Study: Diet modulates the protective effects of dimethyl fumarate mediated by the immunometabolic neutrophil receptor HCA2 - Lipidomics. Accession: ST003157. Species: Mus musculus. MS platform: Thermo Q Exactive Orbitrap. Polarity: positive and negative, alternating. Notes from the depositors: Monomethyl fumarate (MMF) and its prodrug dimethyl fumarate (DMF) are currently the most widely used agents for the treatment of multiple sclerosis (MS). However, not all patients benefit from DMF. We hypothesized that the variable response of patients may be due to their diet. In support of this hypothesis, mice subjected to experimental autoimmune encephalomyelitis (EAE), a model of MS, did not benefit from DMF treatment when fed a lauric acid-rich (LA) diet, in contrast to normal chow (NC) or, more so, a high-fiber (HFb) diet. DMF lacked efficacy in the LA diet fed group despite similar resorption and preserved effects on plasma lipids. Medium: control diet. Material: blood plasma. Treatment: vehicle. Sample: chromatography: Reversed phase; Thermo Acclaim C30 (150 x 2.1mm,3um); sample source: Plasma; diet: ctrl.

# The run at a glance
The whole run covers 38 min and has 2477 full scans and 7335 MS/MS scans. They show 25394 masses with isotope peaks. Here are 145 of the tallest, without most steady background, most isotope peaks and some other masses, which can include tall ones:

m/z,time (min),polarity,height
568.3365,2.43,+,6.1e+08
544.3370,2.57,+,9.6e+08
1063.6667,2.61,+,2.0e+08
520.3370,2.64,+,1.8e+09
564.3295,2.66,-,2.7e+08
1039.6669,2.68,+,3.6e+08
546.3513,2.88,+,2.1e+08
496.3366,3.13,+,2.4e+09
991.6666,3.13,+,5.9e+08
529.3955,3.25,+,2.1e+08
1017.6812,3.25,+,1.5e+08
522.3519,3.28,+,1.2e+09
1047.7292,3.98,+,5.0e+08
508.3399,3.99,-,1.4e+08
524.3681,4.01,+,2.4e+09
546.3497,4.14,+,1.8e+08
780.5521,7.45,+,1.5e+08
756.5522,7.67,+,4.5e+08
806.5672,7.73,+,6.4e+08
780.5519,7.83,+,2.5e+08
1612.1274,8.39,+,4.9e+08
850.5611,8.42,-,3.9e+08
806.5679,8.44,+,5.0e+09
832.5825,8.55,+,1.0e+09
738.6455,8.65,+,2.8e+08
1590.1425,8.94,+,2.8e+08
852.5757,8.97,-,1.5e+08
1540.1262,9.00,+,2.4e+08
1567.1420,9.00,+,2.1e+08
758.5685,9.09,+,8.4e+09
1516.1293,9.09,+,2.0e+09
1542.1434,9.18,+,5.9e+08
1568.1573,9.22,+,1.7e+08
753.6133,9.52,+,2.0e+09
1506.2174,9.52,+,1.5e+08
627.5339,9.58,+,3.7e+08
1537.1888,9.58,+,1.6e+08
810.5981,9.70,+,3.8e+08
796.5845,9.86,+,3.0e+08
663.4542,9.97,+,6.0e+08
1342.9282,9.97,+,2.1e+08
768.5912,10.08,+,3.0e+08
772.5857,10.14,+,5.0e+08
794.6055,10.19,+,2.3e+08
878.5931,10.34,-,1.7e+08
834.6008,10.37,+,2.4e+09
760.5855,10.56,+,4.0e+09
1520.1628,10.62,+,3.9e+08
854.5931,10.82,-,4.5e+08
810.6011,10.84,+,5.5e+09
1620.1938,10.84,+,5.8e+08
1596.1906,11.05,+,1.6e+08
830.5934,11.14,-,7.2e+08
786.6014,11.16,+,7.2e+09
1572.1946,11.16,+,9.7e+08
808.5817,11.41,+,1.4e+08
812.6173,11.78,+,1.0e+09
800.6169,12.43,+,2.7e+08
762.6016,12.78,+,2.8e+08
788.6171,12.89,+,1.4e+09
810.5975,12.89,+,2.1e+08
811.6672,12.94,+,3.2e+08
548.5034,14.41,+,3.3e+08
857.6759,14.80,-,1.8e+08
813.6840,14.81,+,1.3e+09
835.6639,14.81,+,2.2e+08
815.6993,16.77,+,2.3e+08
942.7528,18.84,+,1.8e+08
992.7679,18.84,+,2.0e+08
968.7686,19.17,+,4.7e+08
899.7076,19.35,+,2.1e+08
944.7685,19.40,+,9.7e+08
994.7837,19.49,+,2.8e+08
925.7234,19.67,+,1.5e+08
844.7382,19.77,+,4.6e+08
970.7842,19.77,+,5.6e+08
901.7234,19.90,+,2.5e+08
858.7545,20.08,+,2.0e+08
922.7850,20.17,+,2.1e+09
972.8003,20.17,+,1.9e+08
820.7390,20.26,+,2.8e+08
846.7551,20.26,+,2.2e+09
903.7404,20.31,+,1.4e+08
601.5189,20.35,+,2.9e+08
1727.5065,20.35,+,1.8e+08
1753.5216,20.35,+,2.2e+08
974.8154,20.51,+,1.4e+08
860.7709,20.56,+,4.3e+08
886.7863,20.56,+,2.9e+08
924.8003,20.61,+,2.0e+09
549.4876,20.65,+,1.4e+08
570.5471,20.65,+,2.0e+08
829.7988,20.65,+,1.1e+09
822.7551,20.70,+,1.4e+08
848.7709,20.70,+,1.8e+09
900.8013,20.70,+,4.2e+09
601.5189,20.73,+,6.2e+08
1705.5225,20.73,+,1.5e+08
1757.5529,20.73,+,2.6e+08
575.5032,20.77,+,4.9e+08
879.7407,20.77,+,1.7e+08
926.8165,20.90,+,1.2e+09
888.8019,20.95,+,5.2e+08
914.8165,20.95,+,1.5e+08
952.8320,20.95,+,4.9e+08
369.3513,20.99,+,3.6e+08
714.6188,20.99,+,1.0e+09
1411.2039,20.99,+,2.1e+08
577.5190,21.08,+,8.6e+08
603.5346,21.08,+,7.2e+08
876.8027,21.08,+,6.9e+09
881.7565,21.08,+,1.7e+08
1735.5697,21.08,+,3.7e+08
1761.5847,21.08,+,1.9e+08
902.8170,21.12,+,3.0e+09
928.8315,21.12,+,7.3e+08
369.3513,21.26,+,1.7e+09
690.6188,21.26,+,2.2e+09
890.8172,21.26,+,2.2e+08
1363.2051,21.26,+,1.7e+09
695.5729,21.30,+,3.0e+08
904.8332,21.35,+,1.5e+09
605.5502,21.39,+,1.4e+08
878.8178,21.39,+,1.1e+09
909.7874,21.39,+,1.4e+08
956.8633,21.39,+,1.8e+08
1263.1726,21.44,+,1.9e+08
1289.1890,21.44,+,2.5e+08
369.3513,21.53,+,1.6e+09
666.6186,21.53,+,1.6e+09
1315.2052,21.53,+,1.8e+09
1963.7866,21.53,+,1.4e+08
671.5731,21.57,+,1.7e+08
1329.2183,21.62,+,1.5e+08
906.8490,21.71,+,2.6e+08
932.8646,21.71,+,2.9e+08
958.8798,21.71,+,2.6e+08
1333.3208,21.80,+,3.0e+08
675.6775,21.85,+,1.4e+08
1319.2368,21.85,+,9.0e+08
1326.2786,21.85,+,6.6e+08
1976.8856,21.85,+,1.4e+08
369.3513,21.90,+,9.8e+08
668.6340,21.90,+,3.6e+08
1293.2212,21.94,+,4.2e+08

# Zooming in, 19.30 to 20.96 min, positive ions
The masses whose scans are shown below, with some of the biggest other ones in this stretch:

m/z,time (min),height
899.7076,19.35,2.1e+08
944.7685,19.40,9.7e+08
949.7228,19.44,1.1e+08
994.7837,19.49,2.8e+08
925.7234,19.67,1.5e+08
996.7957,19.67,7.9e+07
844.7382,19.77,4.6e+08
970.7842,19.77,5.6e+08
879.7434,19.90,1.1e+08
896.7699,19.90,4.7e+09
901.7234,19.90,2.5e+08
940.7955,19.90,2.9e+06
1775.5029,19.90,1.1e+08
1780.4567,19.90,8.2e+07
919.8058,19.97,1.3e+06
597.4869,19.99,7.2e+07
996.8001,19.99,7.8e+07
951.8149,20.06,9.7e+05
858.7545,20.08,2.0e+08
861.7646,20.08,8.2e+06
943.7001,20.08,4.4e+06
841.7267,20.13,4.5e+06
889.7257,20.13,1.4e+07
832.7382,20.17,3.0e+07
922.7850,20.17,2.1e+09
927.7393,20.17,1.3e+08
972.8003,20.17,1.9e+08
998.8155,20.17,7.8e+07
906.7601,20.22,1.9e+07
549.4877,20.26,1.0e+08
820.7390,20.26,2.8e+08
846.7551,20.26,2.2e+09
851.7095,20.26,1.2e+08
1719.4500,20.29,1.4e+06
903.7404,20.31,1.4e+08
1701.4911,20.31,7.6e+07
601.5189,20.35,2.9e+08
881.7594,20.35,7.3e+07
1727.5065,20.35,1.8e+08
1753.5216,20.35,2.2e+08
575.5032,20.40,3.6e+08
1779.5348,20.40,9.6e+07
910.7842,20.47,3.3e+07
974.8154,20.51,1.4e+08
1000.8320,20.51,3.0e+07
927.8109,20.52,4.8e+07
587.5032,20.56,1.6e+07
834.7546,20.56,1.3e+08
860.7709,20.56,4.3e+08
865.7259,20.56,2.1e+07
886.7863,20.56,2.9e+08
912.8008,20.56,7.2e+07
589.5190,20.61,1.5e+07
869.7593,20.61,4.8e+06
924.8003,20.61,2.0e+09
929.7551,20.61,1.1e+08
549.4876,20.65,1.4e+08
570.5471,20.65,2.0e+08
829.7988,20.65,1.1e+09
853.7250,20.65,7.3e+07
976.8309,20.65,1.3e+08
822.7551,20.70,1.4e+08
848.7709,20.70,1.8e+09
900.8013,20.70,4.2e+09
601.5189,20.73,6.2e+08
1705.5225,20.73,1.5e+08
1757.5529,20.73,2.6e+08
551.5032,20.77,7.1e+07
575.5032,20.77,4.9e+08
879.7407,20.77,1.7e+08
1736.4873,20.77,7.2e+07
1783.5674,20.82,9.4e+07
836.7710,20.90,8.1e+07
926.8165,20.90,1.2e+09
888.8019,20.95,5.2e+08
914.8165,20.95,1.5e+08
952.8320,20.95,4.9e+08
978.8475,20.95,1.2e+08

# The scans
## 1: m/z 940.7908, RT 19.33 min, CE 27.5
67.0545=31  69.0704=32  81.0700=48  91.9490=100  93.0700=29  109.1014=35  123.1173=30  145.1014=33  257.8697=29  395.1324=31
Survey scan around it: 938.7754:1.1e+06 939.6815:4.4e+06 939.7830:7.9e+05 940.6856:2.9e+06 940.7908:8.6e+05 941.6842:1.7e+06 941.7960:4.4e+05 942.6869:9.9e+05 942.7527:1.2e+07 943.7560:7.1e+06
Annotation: Tentative composition C59H104NO7+. The selected precursor is its M+2 isotope peak. The spectrum may be mixed.

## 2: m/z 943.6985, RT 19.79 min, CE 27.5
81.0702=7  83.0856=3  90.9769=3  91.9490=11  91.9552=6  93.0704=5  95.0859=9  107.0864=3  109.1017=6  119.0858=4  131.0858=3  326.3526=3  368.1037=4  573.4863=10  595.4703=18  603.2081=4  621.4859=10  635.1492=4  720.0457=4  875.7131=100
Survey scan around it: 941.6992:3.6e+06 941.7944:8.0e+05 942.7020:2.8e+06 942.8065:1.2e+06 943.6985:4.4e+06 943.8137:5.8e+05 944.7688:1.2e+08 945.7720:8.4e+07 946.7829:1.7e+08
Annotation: By mass alone: 109.1017 C8H13+, 95.0859 C7H11+, 81.0702 C6H9+.

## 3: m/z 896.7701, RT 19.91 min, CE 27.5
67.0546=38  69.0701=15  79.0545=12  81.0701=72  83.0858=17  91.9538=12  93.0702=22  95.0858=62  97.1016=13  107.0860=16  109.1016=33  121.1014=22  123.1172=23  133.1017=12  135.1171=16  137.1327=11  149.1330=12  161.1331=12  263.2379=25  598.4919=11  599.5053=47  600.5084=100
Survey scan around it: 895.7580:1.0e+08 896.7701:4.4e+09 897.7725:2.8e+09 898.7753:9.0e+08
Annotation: Level 3: TG 54:6 | C57H98O6 | [M+NH4]+.
Peak assignments: 600.5084 C39H68O4+•; 599.5053 C39H67O4+; 263.2379 C18H31O+; 161.1331 C12H17+; 149.1330 C11H17+; 137.1327 C10H17+; 135.1171 C10H15+; 133.1017 C10H13+; 123.1172 C9H15+; 121.1014 C9H13+; 109.1016 C8H13+; 107.0860 C8H11+; 97.1016 C7H13+; 95.0858 C7H11+; 93.0702 C7H9+; 83.0858 C6H11+; 81.0701 C6H9+; 79.0545 C6H7+; 69.0701 C5H9+; 67.0546 C5H7+

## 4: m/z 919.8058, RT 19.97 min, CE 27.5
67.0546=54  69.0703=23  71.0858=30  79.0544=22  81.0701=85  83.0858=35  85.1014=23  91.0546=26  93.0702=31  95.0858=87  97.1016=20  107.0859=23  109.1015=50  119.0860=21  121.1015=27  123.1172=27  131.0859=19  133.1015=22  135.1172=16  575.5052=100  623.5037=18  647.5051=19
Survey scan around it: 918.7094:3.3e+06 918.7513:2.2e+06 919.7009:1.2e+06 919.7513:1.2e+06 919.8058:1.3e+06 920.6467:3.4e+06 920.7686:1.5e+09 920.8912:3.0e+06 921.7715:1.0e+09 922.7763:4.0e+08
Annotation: By mass alone: 135.1172 C10H15+, 133.1015 C10H13+, 131.0859 C10H11+, 123.1172 C9H15+, 121.1015 C9H13+, 119.0860 C9H11+, 109.1015 C8H13+, 107.0859 C8H11+, 97.1016 C7H13+, 95.0858 C7H11+, 93.0702 C7H9+, 91.0546 C7H7+, 85.1014 C6H13+, 83.0858 C6H11+, 81.0701 C6H9+, 79.0544 C6H7+, 71.0858 C5H11+, 69.0703 C5H9+, 67.0546 C5H7+. Commonly read as 91.0546 (benzyl or tropylium), though other structures fit. The spectrum may be mixed.

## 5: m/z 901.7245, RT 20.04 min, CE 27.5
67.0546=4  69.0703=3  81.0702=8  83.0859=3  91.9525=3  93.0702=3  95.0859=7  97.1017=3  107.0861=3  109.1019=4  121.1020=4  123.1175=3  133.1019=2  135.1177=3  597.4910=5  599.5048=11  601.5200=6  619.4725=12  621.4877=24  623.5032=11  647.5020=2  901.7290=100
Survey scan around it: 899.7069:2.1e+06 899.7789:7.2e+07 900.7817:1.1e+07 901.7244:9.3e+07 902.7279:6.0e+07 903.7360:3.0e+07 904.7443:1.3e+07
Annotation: Elutes with scan 3, and together they fit one molecule, C57H98O6, as [M+NH4]+ there and [M+Na]+ here. So this ion is probably C57H98NaO6+.
Peak assignments: 901.7290 precursor; 135.1177 C10H15+; 133.1019 C10H13+; 123.1175 C9H15+; 121.1020 C9H13+; 109.1019 C8H13+; 107.0861 C8H11+; 97.1017 C7H13+; 95.0859 C7H11+; 93.0702 C7H9+; 83.0859 C6H11+; 81.0702 C6H9+; 69.0703 C5H9+; 67.0546 C5H7+

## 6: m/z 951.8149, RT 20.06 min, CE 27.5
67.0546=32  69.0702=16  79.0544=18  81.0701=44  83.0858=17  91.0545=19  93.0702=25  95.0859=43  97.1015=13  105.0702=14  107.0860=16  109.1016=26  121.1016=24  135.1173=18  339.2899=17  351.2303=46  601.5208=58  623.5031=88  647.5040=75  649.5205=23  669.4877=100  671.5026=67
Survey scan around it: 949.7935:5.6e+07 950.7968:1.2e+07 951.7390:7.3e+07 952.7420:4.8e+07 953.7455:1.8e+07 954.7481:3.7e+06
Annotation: Tentative composition C60H107N2O6+. Another ion of the same compound would help confirm this. The spectrum may be mixed.
Peak assignments: 671.5026 C40H67N2O6+; 669.4877 C40H65N2O6+; 647.5040 C38H67N2O6+; 339.2899 C21H39O3+; 135.1173 C10H15+; 121.1016 C9H13+; 109.1016 C8H13+; 107.0860 C8H11+; 105.0702 C8H9+; 97.1015 C7H13+; 95.0859 C7H11+; 93.0702 C7H9+; 91.0545 C7H7+; 83.0858 C6H11+; 81.0701 C6H9+; 79.0544 C6H7+; 69.0702 C5H9+; 67.0546 C5H7+

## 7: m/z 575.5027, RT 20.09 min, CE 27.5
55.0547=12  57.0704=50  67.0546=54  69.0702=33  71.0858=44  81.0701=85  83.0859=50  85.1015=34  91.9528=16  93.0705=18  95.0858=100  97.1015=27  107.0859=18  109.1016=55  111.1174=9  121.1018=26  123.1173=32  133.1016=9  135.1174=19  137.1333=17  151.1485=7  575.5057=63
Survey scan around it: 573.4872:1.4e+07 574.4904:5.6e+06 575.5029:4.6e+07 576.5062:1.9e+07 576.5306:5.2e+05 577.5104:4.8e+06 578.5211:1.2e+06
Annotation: Tentative composition C37H67O4+. This spectrum alone may not be enough to confirm it.
Peak assignments: 575.5057 precursor; 151.1485 C11H19+; 137.1333 C10H17+; 135.1174 C10H15+; 133.1016 C10H13+; 123.1173 C9H15+; 121.1018 C9H13+; 111.1174 C8H15+; 109.1016 C8H13+; 107.0859 C8H11+; 97.1015 C7H13+; 95.0858 C7H11+; 93.0705 C7H9+; 85.1015 C6H13+; 83.0859 C6H11+; 81.0701 C6H9+; 71.0858 C5H11+; 69.0702 C5H9+; 67.0546 C5H7+; 57.0704 C4H9+; 55.0547 C4H7+

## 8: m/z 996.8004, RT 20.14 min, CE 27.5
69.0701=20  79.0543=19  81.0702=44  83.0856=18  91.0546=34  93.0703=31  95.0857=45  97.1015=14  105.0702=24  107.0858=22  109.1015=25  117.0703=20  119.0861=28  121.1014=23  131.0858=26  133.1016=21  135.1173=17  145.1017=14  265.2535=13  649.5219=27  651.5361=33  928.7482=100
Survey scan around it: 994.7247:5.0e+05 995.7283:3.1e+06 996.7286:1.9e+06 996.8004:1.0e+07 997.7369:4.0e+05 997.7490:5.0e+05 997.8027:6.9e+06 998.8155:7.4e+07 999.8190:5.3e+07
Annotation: Ion formula C65H106NO6+; adduct and structure open. Likely class: Glycerolipids.
Peak assignments: 928.7482 C60H98NO6+; 651.5361 C43H71O4+; 649.5219 C43H69O4+; 265.2535 C18H33O+; 145.1017 C11H13+; 135.1173 C10H15+; 133.1016 C10H13+; 131.0858 C10H11+; 121.1014 C9H13+; 119.0861 C9H11+; 117.0703 C9H9+; 109.1015 C8H13+; 107.0858 C8H11+; 105.0702 C8H9+; 97.1015 C7H13+; 95.0857 C7H11+; 93.0703 C7H9+; 91.0546 C7H7+; 83.0856 C6H11+; 81.0702 C6H9+; 79.0543 C6H7+; 69.0701 C5H9+

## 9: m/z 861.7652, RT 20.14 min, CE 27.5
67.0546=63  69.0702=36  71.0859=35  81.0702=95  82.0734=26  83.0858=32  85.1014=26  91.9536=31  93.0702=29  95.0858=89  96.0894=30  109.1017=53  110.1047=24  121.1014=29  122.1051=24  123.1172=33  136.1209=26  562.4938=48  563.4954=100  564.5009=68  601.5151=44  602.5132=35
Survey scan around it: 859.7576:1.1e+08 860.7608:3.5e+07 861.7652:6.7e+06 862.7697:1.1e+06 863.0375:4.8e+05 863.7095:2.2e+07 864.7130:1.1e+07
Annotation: Ion formula C53H101N2O6+; adduct and structure open. Another ion of the same compound would help confirm this.
Peak assignments: 602.5132 C38H68NO4+; 601.5151 C34H69N2O6+; 564.5009 C35H66NO4+; 563.4954 C35H65NO4+•; 123.1172 C9H15+; 121.1014 C9H13+; 109.1017 C8H13+; 95.0858 C7H11+; 93.0702 C7H9+; 85.1014 C6H13+; 83.0858 C6H11+; 81.0702 C6H9+; 71.0859 C5H11+; 69.0702 C5H9+; 67.0546 C5H7+

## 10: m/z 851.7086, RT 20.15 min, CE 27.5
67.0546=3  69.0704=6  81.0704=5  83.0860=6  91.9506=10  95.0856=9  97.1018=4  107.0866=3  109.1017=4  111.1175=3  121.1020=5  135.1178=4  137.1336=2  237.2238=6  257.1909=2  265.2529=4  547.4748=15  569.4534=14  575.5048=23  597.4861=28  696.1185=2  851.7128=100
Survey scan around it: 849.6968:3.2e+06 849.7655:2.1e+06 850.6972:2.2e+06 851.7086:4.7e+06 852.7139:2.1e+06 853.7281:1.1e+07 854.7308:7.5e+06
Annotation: Ion C53H96NaO6+, likely [M+Na]+ of C53H96O6; structure open. Likely class: Glycerolipids.
Peak assignments: 851.7128 precursor; 569.4534 C35H62NaO4+; 257.1909 C18H25O+; 237.2238 C16H29O+; 137.1336 C10H17+; 135.1178 C10H15+; 121.1020 C9H13+; 111.1175 C8H15+; 109.1017 C8H13+; 107.0866 C8H11+; 97.1018 C7H13+; 95.0856 C7H11+; 83.0860 C6H11+; 81.0704 C6H9+; 69.0704 C5H9+; 67.0546 C5H7+

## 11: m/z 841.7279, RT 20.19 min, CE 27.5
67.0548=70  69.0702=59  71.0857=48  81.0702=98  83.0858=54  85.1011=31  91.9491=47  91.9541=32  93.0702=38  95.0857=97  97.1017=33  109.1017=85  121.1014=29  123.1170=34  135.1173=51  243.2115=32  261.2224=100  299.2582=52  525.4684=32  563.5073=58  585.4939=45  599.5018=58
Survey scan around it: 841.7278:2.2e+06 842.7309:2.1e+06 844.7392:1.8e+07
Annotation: Tentative composition C54H97O6+.
Peak assignments: 599.5018 C39H67O4+; 585.4939 C38H65O4+; 563.5073 C36H67O4+; 525.4684 C36H61O2+; 299.2582 C18H35O3+; 261.2224 C18H29O+; 243.2115 C18H27+; 135.1173 C10H15+; 123.1170 C9H15+; 121.1014 C9H13+; 109.1017 C8H13+; 97.1017 C7H13+; 95.0857 C7H11+; 93.0702 C7H9+; 85.1011 C6H13+; 83.0858 C6H11+; 81.0702 C6H9+; 71.0857 C5H11+; 69.0702 C5H9+; 67.0548 C5H7+

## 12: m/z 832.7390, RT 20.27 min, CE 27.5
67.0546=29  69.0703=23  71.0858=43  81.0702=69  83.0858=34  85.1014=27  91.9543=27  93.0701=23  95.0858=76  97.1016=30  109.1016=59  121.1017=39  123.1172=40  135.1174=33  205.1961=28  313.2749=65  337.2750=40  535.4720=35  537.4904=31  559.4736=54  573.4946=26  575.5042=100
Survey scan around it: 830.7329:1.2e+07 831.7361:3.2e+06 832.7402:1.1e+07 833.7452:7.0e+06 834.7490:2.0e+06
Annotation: Ion formula C52H98NO6+; adduct and structure open. Likely class: Glycerolipids.
Peak assignments: 575.5042 C37H67O4+; 559.4736 C36H63O4+; 537.4904 C34H65O4+; 535.4720 C34H63O4+; 337.2750 C21H37O3+; 313.2749 C19H37O3+; 205.1961 C15H25+; 135.1174 C10H15+; 123.1172 C9H15+; 121.1017 C9H13+; 109.1016 C8H13+; 97.1016 C7H13+; 95.0858 C7H11+; 93.0701 C7H9+; 85.1014 C6H13+; 83.0858 C6H11+; 81.0702 C6H9+; 71.0858 C5H11+; 69.0703 C5H9+; 67.0546 C5H7+

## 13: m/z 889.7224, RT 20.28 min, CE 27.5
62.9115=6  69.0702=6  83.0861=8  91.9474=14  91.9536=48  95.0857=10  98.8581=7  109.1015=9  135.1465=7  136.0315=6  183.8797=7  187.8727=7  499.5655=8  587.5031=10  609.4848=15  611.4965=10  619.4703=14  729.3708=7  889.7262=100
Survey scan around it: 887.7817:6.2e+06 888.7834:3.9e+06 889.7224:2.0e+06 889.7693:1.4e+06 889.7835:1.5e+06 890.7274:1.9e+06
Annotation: Ion formula C56H98NaO6+; adduct and structure open. Another ion of the same compound would help confirm this. The spectrum may be mixed.

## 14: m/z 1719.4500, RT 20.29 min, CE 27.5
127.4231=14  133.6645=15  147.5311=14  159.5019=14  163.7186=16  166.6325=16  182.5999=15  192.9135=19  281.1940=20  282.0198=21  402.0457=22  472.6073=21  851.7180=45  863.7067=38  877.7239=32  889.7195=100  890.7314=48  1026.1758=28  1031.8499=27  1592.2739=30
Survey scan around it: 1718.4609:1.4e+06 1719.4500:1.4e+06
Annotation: Tentative composition C110H192NO12+. Another ion of the same compound would help confirm this. Some main peaks are unassigned, so the spectrum may be mixed.

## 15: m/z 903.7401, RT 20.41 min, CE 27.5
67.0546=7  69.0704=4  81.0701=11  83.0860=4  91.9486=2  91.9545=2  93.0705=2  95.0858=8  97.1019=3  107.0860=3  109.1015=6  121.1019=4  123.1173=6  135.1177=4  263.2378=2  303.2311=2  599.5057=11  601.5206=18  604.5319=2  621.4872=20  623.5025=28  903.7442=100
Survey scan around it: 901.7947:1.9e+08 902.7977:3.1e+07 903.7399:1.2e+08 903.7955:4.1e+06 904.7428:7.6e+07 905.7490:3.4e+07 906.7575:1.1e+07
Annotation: Ion C57H100NaO6+, likely [M+Na]+ of C57H100O6; structure open. Likely class: Glycerolipids.
Peak assignments: 903.7442 precursor; 263.2378 C18H31O+; 135.1177 C10H15+; 123.1173 C9H15+; 121.1019 C9H13+; 109.1015 C8H13+; 107.0860 C8H11+; 97.1019 C7H13+; 95.0858 C7H11+; 93.0705 C7H9+; 83.0860 C6H11+; 81.0701 C6H9+; 69.0704 C5H9+; 67.0546 C5H7+

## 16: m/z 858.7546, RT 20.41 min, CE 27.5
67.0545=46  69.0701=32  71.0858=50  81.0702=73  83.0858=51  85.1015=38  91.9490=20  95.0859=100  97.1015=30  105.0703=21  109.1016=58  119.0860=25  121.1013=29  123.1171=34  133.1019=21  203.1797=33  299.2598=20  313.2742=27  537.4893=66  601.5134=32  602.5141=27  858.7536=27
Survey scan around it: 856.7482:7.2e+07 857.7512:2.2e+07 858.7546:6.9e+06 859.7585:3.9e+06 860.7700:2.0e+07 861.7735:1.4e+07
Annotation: Ion formula C54H100NO6+; adduct and structure open.
Peak assignments: 858.7536 precursor; 602.5141 C38H68NO4+; 537.4893 C34H65O4+; 313.2742 C19H37O3+; 299.2598 C18H35O3+; 203.1797 C15H23+; 133.1019 C10H13+; 123.1171 C9H15+; 121.1013 C9H13+; 119.0860 C9H11+; 109.1016 C8H13+; 105.0703 C8H9+; 97.1015 C7H13+; 95.0859 C7H11+; 85.1015 C6H13+; 83.0858 C6H11+; 81.0702 C6H9+; 71.0858 C5H11+; 69.0701 C5H9+; 67.0545 C5H7+

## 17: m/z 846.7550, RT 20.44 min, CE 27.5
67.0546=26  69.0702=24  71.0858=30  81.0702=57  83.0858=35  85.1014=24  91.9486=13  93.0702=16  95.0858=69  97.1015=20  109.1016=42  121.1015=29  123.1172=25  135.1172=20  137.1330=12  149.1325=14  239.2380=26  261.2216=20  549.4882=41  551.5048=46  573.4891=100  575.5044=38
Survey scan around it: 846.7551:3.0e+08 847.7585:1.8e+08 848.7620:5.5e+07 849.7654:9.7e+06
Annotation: This mass peaks at the same time as that of scan 10, and the two masses fit one molecule, C53H96O6, as [M+Na]+ there and [M+NH4]+ here. triacylglycerol; TG 50:3; C53H96O6; [M+NH4]+.
Peak assignments: 575.5044 C37H67O4+; 573.4891 C37H65O4+; 551.5048 C35H67O4+; 549.4882 C35H65O4+; 261.2216 C18H29O+; 239.2380 C16H31O+; 149.1325 C11H17+; 137.1330 C10H17+; 135.1172 C10H15+; 123.1172 C9H15+; 121.1015 C9H13+; 109.1016 C8H13+; 97.1015 C7H13+; 95.0858 C7H11+; 93.0702 C7H9+; 85.1014 C6H13+; 83.0858 C6H11+; 81.0702 C6H9+; 71.0858 C5H11+; 69.0702 C5H9+; 67.0546 C5H7+

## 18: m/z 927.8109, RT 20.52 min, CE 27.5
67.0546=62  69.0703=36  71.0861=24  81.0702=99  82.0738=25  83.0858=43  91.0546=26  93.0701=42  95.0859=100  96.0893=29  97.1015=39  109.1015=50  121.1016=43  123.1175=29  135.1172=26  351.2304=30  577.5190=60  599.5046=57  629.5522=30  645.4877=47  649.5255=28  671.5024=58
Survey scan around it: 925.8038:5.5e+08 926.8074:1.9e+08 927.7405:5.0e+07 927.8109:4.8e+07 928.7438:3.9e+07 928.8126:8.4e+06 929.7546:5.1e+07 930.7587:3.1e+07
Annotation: Ion formula C58H107N2O6+; adduct and structure open. Another ion of the same compound would help confirm this.
Peak assignments: 649.5255 C39H71NO6+•; 645.4877 C38H65N2O6+; 135.1172 C10H15+; 123.1175 C9H15+; 121.1016 C9H13+; 109.1015 C8H13+; 97.1015 C7H13+; 95.0859 C7H11+; 93.0701 C7H9+; 91.0546 C7H7+; 83.0858 C6H11+; 81.0702 C6H9+; 71.0861 C5H11+; 69.0703 C5H9+; 67.0546 C5H7+

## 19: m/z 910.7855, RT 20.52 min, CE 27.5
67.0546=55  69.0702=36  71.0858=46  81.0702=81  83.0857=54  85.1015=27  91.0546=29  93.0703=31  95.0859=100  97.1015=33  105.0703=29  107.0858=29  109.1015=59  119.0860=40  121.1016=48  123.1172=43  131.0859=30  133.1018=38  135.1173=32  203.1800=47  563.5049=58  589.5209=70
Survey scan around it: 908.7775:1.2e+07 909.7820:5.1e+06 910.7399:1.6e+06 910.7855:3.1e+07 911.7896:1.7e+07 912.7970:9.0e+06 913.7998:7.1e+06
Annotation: triacylglycerol; TG 55:6; C58H100O6; [M+NH4]+.
Peak assignments: 589.5209 C38H69O4+; 563.5049 C36H67O4+; 203.1800 C15H23+; 135.1173 C10H15+; 133.1018 C10H13+; 131.0859 C10H11+; 123.1172 C9H15+; 121.1016 C9H13+; 119.0860 C9H11+; 109.1015 C8H13+; 107.0858 C8H11+; 105.0703 C8H9+; 97.1015 C7H13+; 95.0859 C7H11+; 93.0703 C7H9+; 91.0546 C7H7+; 85.1015 C6H13+; 83.0857 C6H11+; 81.0702 C6H9+; 71.0858 C5H11+; 69.0702 C5H9+; 67.0546 C5H7+

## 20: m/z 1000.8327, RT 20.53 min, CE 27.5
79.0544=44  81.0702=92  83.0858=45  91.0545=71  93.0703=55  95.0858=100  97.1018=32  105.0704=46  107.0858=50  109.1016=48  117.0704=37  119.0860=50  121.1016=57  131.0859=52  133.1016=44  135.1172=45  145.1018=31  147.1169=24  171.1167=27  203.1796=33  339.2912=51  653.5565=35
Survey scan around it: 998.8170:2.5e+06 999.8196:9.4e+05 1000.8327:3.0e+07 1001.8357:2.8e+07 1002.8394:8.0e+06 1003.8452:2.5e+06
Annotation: Ion formula C65H110NO6+; adduct and structure open. Likely class: Glycerolipids.
Peak assignments: 339.2912 C21H39O3+; 203.1796 C15H23+; 171.1167 C13H15+; 147.1169 C11H15+; 145.1018 C11H13+; 135.1172 C10H15+; 133.1016 C10H13+; 131.0859 C10H11+; 121.1016 C9H13+; 119.0860 C9H11+; 117.0704 C9H9+; 109.1016 C8H13+; 107.0858 C8H11+; 105.0704 C8H9+; 97.1018 C7H13+; 95.0858 C7H11+; 93.0703 C7H9+; 91.0545 C7H7+; 83.0858 C6H11+; 81.0702 C6H9+; 79.0544 C6H7+

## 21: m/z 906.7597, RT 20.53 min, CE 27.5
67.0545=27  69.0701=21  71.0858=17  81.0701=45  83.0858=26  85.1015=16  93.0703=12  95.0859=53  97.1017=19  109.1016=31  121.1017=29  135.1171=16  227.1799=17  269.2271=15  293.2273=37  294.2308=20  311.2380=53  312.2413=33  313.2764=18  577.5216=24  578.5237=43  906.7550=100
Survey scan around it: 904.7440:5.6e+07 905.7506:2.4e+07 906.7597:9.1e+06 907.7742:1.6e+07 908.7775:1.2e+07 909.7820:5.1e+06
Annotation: Tentative composition C56H101NNaO6+. Another ion of the same compound would help confirm this.
Peak assignments: 906.7550 precursor; 313.2764 C19H37O3+; 312.2413 C20H33NaO+•; 294.2308 C14H32NO5+; 269.2271 C20H29+; 227.1799 C17H23+; 135.1171 C10H15+; 121.1017 C9H13+; 109.1016 C8H13+; 97.1017 C7H13+; 95.0859 C7H11+; 93.0703 C7H9+; 85.1015 C6H13+; 83.0858 C6H11+; 81.0701 C6H9+; 71.0858 C5H11+; 69.0701 C5H9+; 67.0545 C5H7+

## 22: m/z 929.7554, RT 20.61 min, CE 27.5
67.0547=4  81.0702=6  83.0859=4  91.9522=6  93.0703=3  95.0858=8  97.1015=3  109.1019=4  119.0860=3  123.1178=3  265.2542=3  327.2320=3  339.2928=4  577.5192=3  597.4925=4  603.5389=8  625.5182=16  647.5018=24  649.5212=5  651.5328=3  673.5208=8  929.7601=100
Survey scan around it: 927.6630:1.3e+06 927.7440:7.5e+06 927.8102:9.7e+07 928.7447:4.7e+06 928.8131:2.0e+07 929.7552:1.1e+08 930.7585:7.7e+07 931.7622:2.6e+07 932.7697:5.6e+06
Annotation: Ion C59H102NaO6+, likely [M+Na]+ of C59H102O6; structure open.
Peak assignments: 929.7601 precursor; 673.5208 C43H70NaO4+; 597.4925 C39H65O4+; 339.2928 C21H39O3+; 265.2542 C18H33O+; 123.1178 C9H15+; 119.0860 C9H11+; 109.1019 C8H13+; 97.1015 C7H13+; 95.0858 C7H11+; 93.0703 C7H9+; 83.0859 C6H11+; 81.0702 C6H9+; 67.0547 C5H7+

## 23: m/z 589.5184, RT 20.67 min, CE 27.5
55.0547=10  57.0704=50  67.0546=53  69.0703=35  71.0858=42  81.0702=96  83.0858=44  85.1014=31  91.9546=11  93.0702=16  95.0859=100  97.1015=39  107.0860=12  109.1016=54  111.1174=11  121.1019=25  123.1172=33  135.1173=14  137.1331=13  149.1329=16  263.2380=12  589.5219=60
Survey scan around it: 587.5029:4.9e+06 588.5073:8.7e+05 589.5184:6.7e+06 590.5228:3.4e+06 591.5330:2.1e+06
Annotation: Ion formula C38H69O4+; adduct and structure open. Likely class: Glycerolipids.
Peak assignments: 589.5219 precursor; 263.2380 C18H31O+; 149.1329 C11H17+; 137.1331 C10H17+; 135.1173 C10H15+; 123.1172 C9H15+; 121.1019 C9H13+; 111.1174 C8H15+; 109.1016 C8H13+; 107.0860 C8H11+; 97.1015 C7H13+; 95.0859 C7H11+; 93.0702 C7H9+; 85.1014 C6H13+; 83.0858 C6H11+; 81.0702 C6H9+; 71.0858 C5H11+; 69.0703 C5H9+; 67.0546 C5H7+; 57.0704 C4H9+; 55.0547 C4H7+

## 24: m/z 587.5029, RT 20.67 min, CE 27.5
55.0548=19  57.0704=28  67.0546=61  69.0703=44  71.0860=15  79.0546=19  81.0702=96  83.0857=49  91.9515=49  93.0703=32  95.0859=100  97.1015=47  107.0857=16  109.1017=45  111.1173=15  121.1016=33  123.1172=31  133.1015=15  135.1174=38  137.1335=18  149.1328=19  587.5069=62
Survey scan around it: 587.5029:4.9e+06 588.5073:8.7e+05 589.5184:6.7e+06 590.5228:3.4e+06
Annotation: Tentative composition C38H67O4+.
Peak assignments: 587.5069 precursor; 149.1328 C11H17+; 137.1335 C10H17+; 135.1174 C10H15+; 133.1015 C10H13+; 123.1172 C9H15+; 121.1016 C9H13+; 111.1173 C8H15+; 109.1017 C8H13+; 107.0857 C8H11+; 97.1015 C7H13+; 95.0859 C7H11+; 93.0703 C7H9+; 83.0857 C6H11+; 81.0702 C6H9+; 79.0546 C6H7+; 71.0860 C5H11+; 69.0703 C5H9+; 67.0546 C5H7+; 57.0704 C4H9+; 55.0548 C4H7+

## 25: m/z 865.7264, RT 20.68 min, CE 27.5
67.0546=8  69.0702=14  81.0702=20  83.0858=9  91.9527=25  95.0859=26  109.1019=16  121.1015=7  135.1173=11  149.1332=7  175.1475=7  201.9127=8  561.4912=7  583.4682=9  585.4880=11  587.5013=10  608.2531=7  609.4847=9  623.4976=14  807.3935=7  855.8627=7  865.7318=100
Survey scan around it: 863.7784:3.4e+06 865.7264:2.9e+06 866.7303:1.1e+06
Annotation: Ion C54H98NaO6+, likely [M+Na]+ of C54H98O6; structure open.
Peak assignments: 865.7318 precursor; 609.4847 C38H66NaO4+; 583.4682 C36H64NaO4+; 149.1332 C11H17+; 135.1173 C10H15+; 121.1015 C9H13+; 109.1019 C8H13+; 95.0859 C7H11+; 83.0858 C6H11+; 81.0702 C6H9+; 69.0702 C5H9+; 67.0546 C5H7+

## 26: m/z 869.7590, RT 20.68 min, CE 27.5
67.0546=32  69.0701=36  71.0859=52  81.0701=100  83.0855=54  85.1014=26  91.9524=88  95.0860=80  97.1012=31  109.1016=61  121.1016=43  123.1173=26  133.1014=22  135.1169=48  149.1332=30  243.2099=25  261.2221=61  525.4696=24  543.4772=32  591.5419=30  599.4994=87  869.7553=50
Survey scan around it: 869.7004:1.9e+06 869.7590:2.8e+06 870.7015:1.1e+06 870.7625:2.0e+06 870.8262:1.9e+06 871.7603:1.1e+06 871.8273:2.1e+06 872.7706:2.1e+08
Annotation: Tentative composition C56H101O6+.
Peak assignments: 869.7553 precursor; 543.4772 C36H63O3+; 525.4696 C36H61O2+; 261.2221 C18H29O+; 243.2099 C18H27+; 149.1332 C11H17+; 135.1169 C10H15+; 133.1014 C10H13+; 123.1173 C9H15+; 121.1016 C9H13+; 109.1016 C8H13+; 97.1012 C7H13+; 95.0860 C7H11+; 85.1014 C6H13+; 83.0855 C6H11+; 81.0701 C6H9+; 71.0859 C5H11+; 69.0701 C5H9+; 67.0546 C5H7+

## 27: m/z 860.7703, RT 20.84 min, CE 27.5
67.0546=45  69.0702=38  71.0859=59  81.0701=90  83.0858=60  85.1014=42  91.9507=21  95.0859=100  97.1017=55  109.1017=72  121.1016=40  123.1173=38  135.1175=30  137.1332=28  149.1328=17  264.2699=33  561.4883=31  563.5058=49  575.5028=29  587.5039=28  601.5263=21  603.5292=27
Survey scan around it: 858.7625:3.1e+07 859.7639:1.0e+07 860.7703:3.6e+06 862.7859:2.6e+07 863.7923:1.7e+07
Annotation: Comes out with scan 25, and the two masses fit one molecule, C54H98O6, as [M+Na]+ there and [M+NH4]+ here. So this ion is probably C54H102NO6+.
Peak assignments: 587.5039 C38H67O4+; 575.5028 C37H67O4+; 563.5058 C36H67O4+; 561.4883 C36H65O4+; 264.2699 C18H34N+; 149.1328 C11H17+; 137.1332 C10H17+; 135.1175 C10H15+; 123.1173 C9H15+; 121.1016 C9H13+; 109.1017 C8H13+; 97.1017 C7H13+; 95.0859 C7H11+; 85.1014 C6H13+; 83.0858 C6H11+; 81.0701 C6H9+; 71.0859 C5H11+; 69.0702 C5H9+; 67.0546 C5H7+

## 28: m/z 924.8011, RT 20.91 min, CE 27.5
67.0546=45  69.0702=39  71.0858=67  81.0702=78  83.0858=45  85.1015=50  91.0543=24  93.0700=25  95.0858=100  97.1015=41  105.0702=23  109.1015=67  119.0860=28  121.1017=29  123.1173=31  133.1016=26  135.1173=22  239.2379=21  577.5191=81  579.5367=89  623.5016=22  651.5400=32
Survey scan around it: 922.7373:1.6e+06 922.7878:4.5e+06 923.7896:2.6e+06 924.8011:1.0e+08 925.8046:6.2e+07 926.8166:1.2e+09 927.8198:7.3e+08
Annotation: This mass peaks at the same time as that of scan 22, and the two masses fit one molecule, C59H102O6, as [M+Na]+ there and [M+NH4]+ here. [M+NH4]+ of TG 56:6, C59H102O6 (rule-based lipid annotation).
Peak assignments: 651.5400 C43H71O4+; 623.5016 C41H67O4+; 579.5367 C37H71O4+; 577.5191 C37H69O4+; 239.2379 C16H31O+; 135.1173 C10H15+; 133.1016 C10H13+; 123.1173 C9H15+; 121.1017 C9H13+; 119.0860 C9H11+; 109.1015 C8H13+; 105.0702 C8H9+; 97.1015 C7H13+; 95.0858 C7H11+; 93.0700 C7H9+; 91.0543 C7H7+; 85.1015 C6H13+; 83.0858 C6H11+; 81.0702 C6H9+; 71.0858 C5H11+; 69.0702 C5H9+; 67.0546 C5H7+

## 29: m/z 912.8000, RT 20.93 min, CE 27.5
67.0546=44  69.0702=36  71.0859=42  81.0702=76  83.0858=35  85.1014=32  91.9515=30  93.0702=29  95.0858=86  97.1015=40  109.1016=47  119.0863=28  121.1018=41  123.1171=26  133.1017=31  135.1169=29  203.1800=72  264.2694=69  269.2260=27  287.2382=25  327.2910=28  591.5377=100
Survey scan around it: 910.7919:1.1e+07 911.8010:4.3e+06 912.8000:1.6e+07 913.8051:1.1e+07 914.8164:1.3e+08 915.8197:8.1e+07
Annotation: Ion formula C58H106NO6+; adduct and structure open. Likely class: Glycerolipids.
Peak assignments: 591.5377 C38H71O4+; 327.2910 C20H39O3+; 287.2382 C20H31O+; 269.2260 C20H29+; 264.2694 C18H34N+; 203.1800 C15H23+; 135.1169 C10H15+; 133.1017 C10H13+; 123.1171 C9H15+; 121.1018 C9H13+; 119.0863 C9H11+; 109.1016 C8H13+; 97.1015 C7H13+; 95.0858 C7H11+; 93.0702 C7H9+; 85.1014 C6H13+; 83.0858 C6H11+; 81.0702 C6H9+; 71.0859 C5H11+; 69.0702 C5H9+; 67.0546 C5H7+

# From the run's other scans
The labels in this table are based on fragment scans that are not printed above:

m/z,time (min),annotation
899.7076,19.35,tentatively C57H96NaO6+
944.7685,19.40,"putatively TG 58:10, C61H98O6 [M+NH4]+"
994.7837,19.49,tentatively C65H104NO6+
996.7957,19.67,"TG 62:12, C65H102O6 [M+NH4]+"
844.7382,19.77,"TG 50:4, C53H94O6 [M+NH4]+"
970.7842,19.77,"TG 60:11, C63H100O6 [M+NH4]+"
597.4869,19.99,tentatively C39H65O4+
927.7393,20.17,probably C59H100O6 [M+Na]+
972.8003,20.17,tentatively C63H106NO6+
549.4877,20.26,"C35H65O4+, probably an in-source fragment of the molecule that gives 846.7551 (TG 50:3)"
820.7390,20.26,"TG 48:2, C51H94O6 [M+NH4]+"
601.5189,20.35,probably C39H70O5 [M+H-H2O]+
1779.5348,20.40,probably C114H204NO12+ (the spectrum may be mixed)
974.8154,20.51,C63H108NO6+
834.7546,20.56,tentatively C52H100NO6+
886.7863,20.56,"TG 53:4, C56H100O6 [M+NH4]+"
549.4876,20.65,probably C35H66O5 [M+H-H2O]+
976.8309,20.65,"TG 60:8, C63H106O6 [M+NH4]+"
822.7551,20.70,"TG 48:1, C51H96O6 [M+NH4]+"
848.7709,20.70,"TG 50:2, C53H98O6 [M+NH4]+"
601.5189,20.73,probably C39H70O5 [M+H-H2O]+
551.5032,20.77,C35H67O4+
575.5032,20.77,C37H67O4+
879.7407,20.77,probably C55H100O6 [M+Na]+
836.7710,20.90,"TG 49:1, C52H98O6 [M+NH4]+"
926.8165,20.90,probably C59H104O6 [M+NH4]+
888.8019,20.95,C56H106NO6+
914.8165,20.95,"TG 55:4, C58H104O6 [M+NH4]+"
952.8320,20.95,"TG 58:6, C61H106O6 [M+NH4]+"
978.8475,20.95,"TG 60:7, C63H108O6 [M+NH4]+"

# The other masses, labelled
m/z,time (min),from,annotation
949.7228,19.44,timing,probably [M+Na]+ of the molecule that gives 944.7685 (putatively TG 58:10)
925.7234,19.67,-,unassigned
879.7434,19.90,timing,probably [M+H]+ of the molecule that gives 896.7699 (TG 54:6)
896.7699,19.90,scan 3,"TG 54:6, C57H98O6 [M+NH4]+"
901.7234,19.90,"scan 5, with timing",probably [M+Na]+ of the molecule that gives 896.7699 (TG 54:6)
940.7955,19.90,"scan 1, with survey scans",probably an isotope peak of 938.7935
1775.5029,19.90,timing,probably [2M+NH4]+ of the molecule that gives 896.7699 (TG 54:6)
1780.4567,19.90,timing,probably [2M+Na]+ of the molecule that gives 896.7699 (TG 54:6)
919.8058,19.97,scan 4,unassigned
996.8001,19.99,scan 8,C65H106NO6+
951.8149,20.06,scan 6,tentatively C60H107N2O6+ (the spectrum may be mixed)
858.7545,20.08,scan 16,C54H100NO6+
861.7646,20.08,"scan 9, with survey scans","probably an isotope peak of 858.7545, and not the ion that its scan alone suggests"
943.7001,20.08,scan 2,unassigned
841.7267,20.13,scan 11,tentatively C54H97O6+
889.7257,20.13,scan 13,probably C56H98NaO6+ (the spectrum may be mixed)
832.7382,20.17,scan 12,C52H98NO6+
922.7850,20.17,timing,probably [M+NH4]+ of the molecule that gives 927.7393 (C59H100O6)
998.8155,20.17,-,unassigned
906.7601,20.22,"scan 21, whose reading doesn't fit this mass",unassigned
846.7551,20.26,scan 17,"TG 50:3, C53H96O6 [M+NH4]+"
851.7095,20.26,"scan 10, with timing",probably [M+Na]+ of the molecule that gives 846.7551 (TG 50:3)
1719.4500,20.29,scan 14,tentatively C110H192NO12+ (the spectrum may be mixed)
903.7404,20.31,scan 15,probably C57H100O6 [M+Na]+
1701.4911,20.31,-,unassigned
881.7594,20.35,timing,probably [M+H]+ of the molecule that gives 903.7404 (C57H100O6)
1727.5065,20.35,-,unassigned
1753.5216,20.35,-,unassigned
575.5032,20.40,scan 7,tentatively C37H67O4+
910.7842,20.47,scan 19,"TG 55:6, C58H100O6 [M+NH4]+"
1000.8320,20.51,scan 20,C65H110NO6+
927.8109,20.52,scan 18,probably C58H107N2O6+
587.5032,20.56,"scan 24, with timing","C38H67O4+, probably an in-source fragment of the molecule that gives 865.7259 (C54H98O6)"
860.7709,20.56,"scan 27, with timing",probably [M+NH4]+ of the molecule that gives 865.7259 (C54H98O6)
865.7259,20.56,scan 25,probably C54H98O6 [M+Na]+
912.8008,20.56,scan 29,C58H106NO6+
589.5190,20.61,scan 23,C38H69O4+
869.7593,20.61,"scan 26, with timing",probably [M+H]+ of the molecule that gives 886.7863 (TG 53:4)
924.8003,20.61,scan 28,"TG 56:6, C59H102O6 [M+NH4]+"
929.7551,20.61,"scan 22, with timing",probably [M+Na]+ of the molecule that gives 924.8003 (TG 56:6)
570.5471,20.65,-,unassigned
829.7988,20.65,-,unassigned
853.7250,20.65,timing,probably [M+Na]+ of the molecule that gives 848.7709 (TG 50:2)
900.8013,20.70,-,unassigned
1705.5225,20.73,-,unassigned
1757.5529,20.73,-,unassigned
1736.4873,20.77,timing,probably [2M+Na]+ of the molecule that gives 879.7407 (C55H100O6)
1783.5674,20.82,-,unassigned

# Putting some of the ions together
- At 19.40 min, 2 masses probably come from one molecule, putatively TG 58:10 (C61H98O6): 944.7685 [M+NH4]+ and 949.7228 [M+Na]+.
- At 19.90 min, 5 masses probably come from one molecule, TG 54:6 (C57H98O6): 896.7699 [M+NH4]+, 879.7434 [M+H]+, 901.7234 [M+Na]+, 1780.4567 [2M+Na]+ and 1775.5029 [2M+NH4]+.
- At 20.17 min, 2 masses probably come from one molecule, C59H100O6: 927.7393 [M+Na]+ and 922.7850 [M+NH4]+.
- At 20.26 min, 3 masses probably come from one molecule, TG 50:3 (C53H96O6): 846.7551 [M+NH4]+, 851.7095 [M+Na]+ and 549.4877 fragment.
- At 20.31 min, 2 masses probably come from one molecule, C57H100O6: 903.7404 [M+Na]+ and 881.7594 [M+H]+.
- At 20.56 min, 2 masses probably come from one molecule, TG 53:4 (C56H100O6): 886.7863 [M+NH4]+ and 869.7593 [M+H]+.
- At 20.56 min, 3 masses probably come from one molecule, C54H98O6: 865.7259 [M+Na]+, 860.7709 [M+NH4]+ and 587.5032 fragment.
- At 20.61 min, 2 masses probably come from one molecule, TG 56:6 (C59H102O6): 924.8003 [M+NH4]+ and 929.7551 [M+Na]+.
- At 20.70 min, 2 masses probably come from one molecule, TG 50:2 (C53H98O6): 848.7709 [M+NH4]+ and 853.7250 [M+Na]+.
- At 20.77 min, 2 masses probably come from one molecule, C55H100O6: 879.7407 [M+Na]+ and 1736.4873 [2M+Na]+.